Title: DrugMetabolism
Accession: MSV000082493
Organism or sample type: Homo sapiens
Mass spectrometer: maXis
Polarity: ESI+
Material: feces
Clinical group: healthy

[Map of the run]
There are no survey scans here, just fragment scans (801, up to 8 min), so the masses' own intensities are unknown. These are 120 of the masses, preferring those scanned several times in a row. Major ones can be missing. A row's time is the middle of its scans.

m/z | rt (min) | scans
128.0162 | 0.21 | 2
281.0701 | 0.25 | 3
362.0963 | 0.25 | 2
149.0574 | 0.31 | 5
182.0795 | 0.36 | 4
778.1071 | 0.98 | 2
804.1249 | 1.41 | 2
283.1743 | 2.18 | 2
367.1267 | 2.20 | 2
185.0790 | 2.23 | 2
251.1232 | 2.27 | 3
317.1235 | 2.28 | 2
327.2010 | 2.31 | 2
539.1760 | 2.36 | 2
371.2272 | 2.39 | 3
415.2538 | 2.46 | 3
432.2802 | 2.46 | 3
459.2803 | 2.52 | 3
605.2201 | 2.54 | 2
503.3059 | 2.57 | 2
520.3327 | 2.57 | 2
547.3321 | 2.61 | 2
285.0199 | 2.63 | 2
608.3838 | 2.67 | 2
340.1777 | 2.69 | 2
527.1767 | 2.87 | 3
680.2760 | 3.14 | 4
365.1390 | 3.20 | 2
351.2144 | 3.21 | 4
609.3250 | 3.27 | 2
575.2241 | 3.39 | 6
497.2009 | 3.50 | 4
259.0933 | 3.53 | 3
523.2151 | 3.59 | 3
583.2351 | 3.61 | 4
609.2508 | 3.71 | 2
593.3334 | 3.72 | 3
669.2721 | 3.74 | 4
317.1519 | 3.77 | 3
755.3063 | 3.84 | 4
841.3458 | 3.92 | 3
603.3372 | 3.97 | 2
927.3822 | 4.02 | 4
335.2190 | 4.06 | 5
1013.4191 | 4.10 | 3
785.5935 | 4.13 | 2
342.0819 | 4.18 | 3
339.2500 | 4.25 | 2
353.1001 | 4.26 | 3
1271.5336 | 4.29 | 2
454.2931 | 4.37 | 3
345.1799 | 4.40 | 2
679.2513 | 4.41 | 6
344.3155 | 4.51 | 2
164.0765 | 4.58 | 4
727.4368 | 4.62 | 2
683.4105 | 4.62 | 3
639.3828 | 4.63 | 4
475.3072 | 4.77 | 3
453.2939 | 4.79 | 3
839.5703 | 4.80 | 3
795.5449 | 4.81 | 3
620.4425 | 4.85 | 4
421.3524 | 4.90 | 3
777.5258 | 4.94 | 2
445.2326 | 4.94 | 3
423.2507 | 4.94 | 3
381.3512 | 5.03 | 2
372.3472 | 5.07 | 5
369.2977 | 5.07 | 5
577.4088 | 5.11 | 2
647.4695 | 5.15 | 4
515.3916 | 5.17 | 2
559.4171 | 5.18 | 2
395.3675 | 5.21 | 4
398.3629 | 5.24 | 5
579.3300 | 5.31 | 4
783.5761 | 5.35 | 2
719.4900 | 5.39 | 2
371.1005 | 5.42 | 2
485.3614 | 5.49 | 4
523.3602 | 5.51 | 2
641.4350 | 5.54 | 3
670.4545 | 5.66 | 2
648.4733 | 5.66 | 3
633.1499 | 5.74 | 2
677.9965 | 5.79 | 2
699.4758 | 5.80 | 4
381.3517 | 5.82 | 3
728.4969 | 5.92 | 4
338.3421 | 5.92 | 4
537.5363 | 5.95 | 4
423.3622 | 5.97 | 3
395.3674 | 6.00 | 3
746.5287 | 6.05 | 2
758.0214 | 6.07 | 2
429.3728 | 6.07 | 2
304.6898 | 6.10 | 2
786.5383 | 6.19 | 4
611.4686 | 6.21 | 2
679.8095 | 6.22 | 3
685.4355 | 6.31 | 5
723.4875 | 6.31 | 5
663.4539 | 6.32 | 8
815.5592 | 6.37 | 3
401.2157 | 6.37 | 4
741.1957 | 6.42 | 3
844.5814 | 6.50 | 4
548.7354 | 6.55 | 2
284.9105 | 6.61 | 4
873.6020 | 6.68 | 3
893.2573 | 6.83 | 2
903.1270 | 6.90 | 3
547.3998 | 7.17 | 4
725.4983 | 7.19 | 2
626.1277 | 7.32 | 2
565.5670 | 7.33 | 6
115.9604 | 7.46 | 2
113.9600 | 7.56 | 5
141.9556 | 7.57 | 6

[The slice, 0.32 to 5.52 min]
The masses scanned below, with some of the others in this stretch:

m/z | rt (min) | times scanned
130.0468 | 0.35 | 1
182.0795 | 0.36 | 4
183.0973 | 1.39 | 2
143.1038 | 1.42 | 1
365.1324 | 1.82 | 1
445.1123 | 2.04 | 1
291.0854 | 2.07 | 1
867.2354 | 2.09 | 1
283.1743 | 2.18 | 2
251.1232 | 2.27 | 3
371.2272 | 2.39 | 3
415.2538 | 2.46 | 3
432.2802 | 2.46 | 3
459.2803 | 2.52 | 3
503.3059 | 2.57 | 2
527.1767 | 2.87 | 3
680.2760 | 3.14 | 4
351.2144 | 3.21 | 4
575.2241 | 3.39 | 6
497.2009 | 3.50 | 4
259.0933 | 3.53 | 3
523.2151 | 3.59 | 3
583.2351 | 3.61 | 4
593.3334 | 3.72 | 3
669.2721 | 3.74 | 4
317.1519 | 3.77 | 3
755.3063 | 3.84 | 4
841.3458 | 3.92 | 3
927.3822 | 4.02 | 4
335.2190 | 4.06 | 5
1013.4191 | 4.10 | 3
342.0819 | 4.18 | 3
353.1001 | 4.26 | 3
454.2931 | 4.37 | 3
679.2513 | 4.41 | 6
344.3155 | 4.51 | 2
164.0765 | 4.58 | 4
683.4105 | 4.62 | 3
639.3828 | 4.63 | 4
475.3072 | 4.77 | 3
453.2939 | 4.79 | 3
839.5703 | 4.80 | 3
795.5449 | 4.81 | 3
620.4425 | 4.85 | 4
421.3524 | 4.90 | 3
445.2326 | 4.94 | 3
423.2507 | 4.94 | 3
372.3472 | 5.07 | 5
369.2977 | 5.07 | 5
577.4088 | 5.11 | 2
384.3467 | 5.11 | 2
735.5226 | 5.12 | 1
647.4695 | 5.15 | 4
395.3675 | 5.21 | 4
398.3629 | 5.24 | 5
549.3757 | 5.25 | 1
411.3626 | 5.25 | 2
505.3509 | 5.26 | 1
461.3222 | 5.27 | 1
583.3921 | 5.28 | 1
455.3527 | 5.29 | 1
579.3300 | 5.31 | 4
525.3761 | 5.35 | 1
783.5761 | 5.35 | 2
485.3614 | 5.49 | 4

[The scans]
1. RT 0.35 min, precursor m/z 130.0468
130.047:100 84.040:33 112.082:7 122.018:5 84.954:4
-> Ion formula C3H9NNaO3+; adduct and structure open. This scan alone may not settle the call. Estimated probability 0.94.
Peaks: 130.047: C3H9NNaO3+ (precursor); 84.040: C2H7NNaO+ loss of CH2O2

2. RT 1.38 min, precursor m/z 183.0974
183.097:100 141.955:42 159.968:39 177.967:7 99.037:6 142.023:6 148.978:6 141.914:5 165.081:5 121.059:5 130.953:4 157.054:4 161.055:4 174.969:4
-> Likely inorganic or metal-containing ion. This scan alone may not settle the call. Estimated probability 0.78.

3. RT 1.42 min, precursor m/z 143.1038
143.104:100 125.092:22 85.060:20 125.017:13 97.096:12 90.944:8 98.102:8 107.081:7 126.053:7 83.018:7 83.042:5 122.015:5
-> Best ion formula, uncertain: C6H16NaO2+. This ion alone may not settle the call.

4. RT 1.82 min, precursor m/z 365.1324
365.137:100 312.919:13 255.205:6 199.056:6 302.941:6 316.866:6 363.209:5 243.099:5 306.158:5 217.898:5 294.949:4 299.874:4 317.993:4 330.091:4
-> Best ion formula, uncertain: C20H22NaO5+. This ion alone may not settle the call.

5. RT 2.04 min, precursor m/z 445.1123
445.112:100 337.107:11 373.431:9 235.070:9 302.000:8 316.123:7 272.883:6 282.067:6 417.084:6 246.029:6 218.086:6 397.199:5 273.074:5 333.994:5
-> Ion C20H22NaO10+, likely [M+Na]+ of C20H22O10; structure open. This ion alone may not settle the call. Estimated probability 0.70.
Peaks: 445.112: C20H22NaO10+ (precursor); 235.070: C14H12NaO2+

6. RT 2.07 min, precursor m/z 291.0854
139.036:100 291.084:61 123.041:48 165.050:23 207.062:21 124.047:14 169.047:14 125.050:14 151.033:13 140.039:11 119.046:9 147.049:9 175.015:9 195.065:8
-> Ion formula C15H15O6+; adduct and structure open. This scan alone may not settle the call. Much of the strong signal is not assigned to this ion.

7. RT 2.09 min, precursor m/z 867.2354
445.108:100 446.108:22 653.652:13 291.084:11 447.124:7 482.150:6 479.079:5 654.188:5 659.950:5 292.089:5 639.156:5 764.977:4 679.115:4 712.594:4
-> Elutes with scan 5, and together they fit one molecule, C20H22O10, as [M+Na]+ there and [2M+Na]+ here. So this ion is probably C40H44NaO20+.

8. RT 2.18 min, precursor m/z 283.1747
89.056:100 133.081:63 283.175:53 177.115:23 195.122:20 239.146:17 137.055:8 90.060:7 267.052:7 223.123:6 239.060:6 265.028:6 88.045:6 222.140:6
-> Ion formula C12H27O7+; adduct and structure open. This scan alone may not settle the call. Much of the strong signal is not assigned to this ion.

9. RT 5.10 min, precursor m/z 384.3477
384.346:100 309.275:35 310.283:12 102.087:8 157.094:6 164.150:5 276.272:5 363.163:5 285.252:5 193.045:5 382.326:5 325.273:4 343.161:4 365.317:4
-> Best ion formula, uncertain: C23H46NO3+.

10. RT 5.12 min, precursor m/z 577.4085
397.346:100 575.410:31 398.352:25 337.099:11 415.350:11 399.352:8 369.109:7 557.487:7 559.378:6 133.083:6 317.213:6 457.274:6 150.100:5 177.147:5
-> Best ion formula, uncertain: C34H57O7+. Estimated probability 0.66.
Peaks: 397.346: C28H45O+; 317.213: C20H29O3+; 177.147: C9H21O3+
Possible structures for C34H56O7 [M+H]+ (probability): 0.15 CC1CCC2(CC3CC4C5CCC6CC(OC7OC(CO)C(O)C(O)C7O)CCC6(C)C5CCC4(C)C3C2C)OC1; 0.15 CC(C)C(C)CCC(C)C1CCC2C3CC=C4CC(OC5OC(CO)C(O)C(O)C5O)CCC4(C)C3C(=O)CC12C; 0.70 something else

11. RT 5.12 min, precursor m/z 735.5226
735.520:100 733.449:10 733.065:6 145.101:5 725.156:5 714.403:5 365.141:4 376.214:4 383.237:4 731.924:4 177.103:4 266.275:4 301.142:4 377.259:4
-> Best ion formula, uncertain: C37H76NaO12+. This ion alone may not settle the call.

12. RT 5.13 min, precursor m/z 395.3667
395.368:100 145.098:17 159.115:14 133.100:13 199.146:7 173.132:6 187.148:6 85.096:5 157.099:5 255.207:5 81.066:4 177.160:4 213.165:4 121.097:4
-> Best ion formula, uncertain: C29H47+. This scan alone may not settle the call. Estimated probability 0.80.
Peaks: 395.368: C29H47+ (precursor); 255.207: C19H27+; 213.165: C16H21+; 199.146: C15H19+; 187.148: C14H19+; 173.132: C13H17+; 159.115: C12H15+; 157.099: C12H13+; 133.100: C10H13+

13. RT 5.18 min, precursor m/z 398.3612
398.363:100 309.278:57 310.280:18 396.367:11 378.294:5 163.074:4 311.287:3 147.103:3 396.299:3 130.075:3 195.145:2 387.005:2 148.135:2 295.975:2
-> Best ion formula, uncertain: C24H48NO3+. This scan alone may not settle the call. Estimated probability 0.72.
Peaks: 398.363: C24H48NO3+ (precursor); 309.278: C20H37O2+ loss of C4H11NO

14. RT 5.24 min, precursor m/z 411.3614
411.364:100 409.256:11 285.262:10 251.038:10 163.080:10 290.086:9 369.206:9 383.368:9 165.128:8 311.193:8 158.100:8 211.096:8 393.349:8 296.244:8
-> Best ion formula, uncertain: C29H47O+. This scan alone may not settle the call.

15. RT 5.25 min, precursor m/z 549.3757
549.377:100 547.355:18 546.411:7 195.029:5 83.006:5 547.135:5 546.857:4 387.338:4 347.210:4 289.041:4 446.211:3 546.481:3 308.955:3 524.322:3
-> Best ion formula, uncertain: C32H53O7+. This scan alone may not settle the call.

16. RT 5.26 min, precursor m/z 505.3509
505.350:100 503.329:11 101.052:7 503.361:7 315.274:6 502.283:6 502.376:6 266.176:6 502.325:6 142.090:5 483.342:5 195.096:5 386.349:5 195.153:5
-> Best ion formula, uncertain: C28H50NaO6+. This ion alone may not settle the call.

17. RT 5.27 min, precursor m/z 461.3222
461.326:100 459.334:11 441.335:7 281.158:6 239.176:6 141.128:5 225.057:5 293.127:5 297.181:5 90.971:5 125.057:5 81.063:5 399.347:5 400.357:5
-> Best ion formula, uncertain: C28H45O5+. This scan alone may not settle the call.

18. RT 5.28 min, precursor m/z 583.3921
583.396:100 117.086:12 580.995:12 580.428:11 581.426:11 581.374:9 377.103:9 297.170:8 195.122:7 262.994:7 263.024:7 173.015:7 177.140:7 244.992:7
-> Best ion formula, uncertain: C34H56NaO6+. This ion alone may not settle the call.

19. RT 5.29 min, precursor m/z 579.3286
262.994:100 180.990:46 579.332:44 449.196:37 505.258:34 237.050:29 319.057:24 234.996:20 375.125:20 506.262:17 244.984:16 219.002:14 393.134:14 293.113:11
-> Best ion formula, uncertain: C28H52O10P+. Estimated probability 0.67.
Peaks: 579.332: C28H52O10P+ (precursor); 505.258: C24H42O9P+ loss of C4H10O; 244.984: C8H6O7P+; 237.050: C8H14O6P+; 219.002: C7H8O6P+; 180.990: C4H6O6P+

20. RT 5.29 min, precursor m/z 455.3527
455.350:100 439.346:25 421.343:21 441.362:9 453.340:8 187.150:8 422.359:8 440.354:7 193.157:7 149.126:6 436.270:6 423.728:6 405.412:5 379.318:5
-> Best ion formula, uncertain: C30H47O3+.

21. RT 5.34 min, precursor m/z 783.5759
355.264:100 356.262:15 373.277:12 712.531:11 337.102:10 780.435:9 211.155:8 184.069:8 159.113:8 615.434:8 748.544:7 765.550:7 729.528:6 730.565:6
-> [M+H]+ of C48H78O8; a weak lead is CC(CCC(=O)O)C1CCC2C3C(O)CC4CC(OC(=O)CCC(C)C5CCC6C7C(O)CC8CC(O)CCC8(C)C7CC(O)C56C)CCC4(C)C3CCC12C or something close to it. This scan alone may not settle the call. Estimated probability 0.51.
Peaks: 729.528: C44H73O8+ loss of C4H6; 355.264: C24H35O2+
Possible structures for C48H78O8 [M+H]+ (probability): 0.31 CC(CCC(=O)O)C1CCC2C3C(O)CC4CC(OC(=O)CCC(C)C5CCC6C7C(O)CC8CC(O)CCC8(C)C7CC(O)C56C)CCC4(C)C3CCC12C; 0.08 CC(CCC(=O)OC1CCC2(C)C(C1)CC(O)C1C2CC(O)C2(C)C(C(C)CCC(=O)O)CCC12)C1CCC2C3CCC4CC(O)CCC4(C)C3CC(O)C12C; 0.05 CC(CCC(=O)OC1CCC2(C)C(C1)CC(O)C1C2CC(O)C2(C)C(C(C)CCC(=O)O)CCC12)C1CCC2C3C(O)CC4CC(O)CCC4(C)C3CCC12C; 0.56 something else

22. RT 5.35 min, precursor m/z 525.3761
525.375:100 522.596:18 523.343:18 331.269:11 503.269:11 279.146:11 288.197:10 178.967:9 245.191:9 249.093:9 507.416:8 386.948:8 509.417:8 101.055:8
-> Best ion formula, uncertain: C28H54NaO7+. This scan alone may not settle the call.

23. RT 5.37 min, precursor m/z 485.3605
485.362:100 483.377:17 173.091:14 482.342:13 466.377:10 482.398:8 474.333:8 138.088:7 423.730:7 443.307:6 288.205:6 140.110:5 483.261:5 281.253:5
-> Best ion formula, uncertain: C29H50NaO4+. This ion alone may not settle the call.

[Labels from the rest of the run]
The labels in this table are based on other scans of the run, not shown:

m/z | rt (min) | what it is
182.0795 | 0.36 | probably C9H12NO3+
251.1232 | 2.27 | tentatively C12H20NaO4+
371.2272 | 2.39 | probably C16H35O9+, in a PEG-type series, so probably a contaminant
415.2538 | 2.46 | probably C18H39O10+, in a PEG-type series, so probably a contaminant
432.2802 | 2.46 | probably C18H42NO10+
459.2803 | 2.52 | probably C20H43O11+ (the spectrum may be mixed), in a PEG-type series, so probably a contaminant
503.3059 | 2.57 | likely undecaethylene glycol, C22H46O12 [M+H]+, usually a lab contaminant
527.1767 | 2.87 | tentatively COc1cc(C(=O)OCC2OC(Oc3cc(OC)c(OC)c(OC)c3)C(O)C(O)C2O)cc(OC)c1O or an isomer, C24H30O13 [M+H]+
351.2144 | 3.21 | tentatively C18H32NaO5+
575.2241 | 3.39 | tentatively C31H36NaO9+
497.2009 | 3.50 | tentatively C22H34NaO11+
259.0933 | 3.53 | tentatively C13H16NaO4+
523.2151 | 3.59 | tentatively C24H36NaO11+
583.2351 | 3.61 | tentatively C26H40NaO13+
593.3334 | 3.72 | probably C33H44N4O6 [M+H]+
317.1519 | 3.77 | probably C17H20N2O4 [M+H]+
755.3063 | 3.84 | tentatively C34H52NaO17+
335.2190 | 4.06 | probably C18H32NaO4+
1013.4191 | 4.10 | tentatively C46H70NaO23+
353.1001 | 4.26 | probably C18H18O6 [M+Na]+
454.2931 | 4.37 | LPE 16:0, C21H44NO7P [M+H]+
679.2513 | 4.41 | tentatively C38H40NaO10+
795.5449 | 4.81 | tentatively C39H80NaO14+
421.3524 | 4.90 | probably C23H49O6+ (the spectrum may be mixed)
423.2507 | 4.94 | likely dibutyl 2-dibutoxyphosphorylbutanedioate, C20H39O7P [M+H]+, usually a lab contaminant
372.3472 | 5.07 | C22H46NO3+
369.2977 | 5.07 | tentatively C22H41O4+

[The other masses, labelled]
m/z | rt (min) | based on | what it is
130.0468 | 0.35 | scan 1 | probably C3H9NNaO3+
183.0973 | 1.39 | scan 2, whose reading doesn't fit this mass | unknown
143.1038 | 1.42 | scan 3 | tentatively C6H16NaO2+
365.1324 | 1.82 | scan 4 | tentatively C20H22NaO5+
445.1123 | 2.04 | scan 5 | probably C20H22O10 [M+Na]+
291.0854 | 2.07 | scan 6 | probably C15H15O6+ (the spectrum may be mixed)
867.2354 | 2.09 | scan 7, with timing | probably [2M+Na]+ of the molecule that gives 445.1123 (C20H22O10)
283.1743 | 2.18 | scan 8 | probably C12H27O7+ (the spectrum may be mixed), in a PEG-type series, so probably a contaminant
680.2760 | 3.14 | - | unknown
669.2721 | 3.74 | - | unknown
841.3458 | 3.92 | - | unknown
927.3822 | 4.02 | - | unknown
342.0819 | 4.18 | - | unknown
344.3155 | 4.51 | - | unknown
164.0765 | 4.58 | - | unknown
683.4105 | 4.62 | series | probably an ethoxylated polymer, one of a series with steps of C2H4O
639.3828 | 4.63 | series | probably an ethoxylated polymer, one of a series with steps of C2H4O
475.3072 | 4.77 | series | probably an ethoxylated polymer, one of a series with steps of C2H4O
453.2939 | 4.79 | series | probably an ethoxylated polymer, one of a series with steps of C2H4O
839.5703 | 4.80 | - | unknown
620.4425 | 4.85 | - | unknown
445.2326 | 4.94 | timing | probably [M+Na]+ of the molecule that gives 423.2507 (likely dibutyl 2-dibutoxyphosphorylbutanedioate), usually a lab contaminant
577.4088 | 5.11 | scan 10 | tentatively C34H57O7+
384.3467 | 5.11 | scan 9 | tentatively C23H46NO3+
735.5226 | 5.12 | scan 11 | tentatively C37H76NaO12+
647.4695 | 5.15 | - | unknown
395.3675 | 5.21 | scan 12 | tentatively C29H47+
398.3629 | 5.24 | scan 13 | tentatively C24H48NO3+
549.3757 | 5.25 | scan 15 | tentatively C32H53O7+
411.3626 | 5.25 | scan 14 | tentatively C29H47O+
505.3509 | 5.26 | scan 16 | tentatively C28H50NaO6+
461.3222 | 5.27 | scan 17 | tentatively C28H45O5+
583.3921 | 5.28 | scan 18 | tentatively C34H56NaO6+
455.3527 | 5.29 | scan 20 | tentatively C30H47O3+
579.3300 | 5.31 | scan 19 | tentatively C28H52O10P+
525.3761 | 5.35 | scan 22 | tentatively C28H54NaO7+
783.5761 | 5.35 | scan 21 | tentatively CC(CCC(=O)O)C1CCC2C3C(O)CC4CC(OC(=O)CCC(C)C5CCC6C7C(O)CC8CC(O)CCC8(C)C7CC(O)C56C)CCC4(C)C3CCC12C or an isomer, C48H78O8 [M+H]+
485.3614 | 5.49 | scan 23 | tentatively C29H50NaO4+

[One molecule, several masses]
- At 2.04 min, 2 masses probably come from one molecule, C20H22O10: 445.1123 [M+Na]+ and 867.2354 [2M+Na]+.
- At 4.94 min, 2 masses probably come from one molecule, likely dibutyl 2-dibutoxyphosphorylbutanedioate (C20H39O7P), usually a lab contaminant: 423.2507 [M+H]+ and 445.2326 [M+Na]+.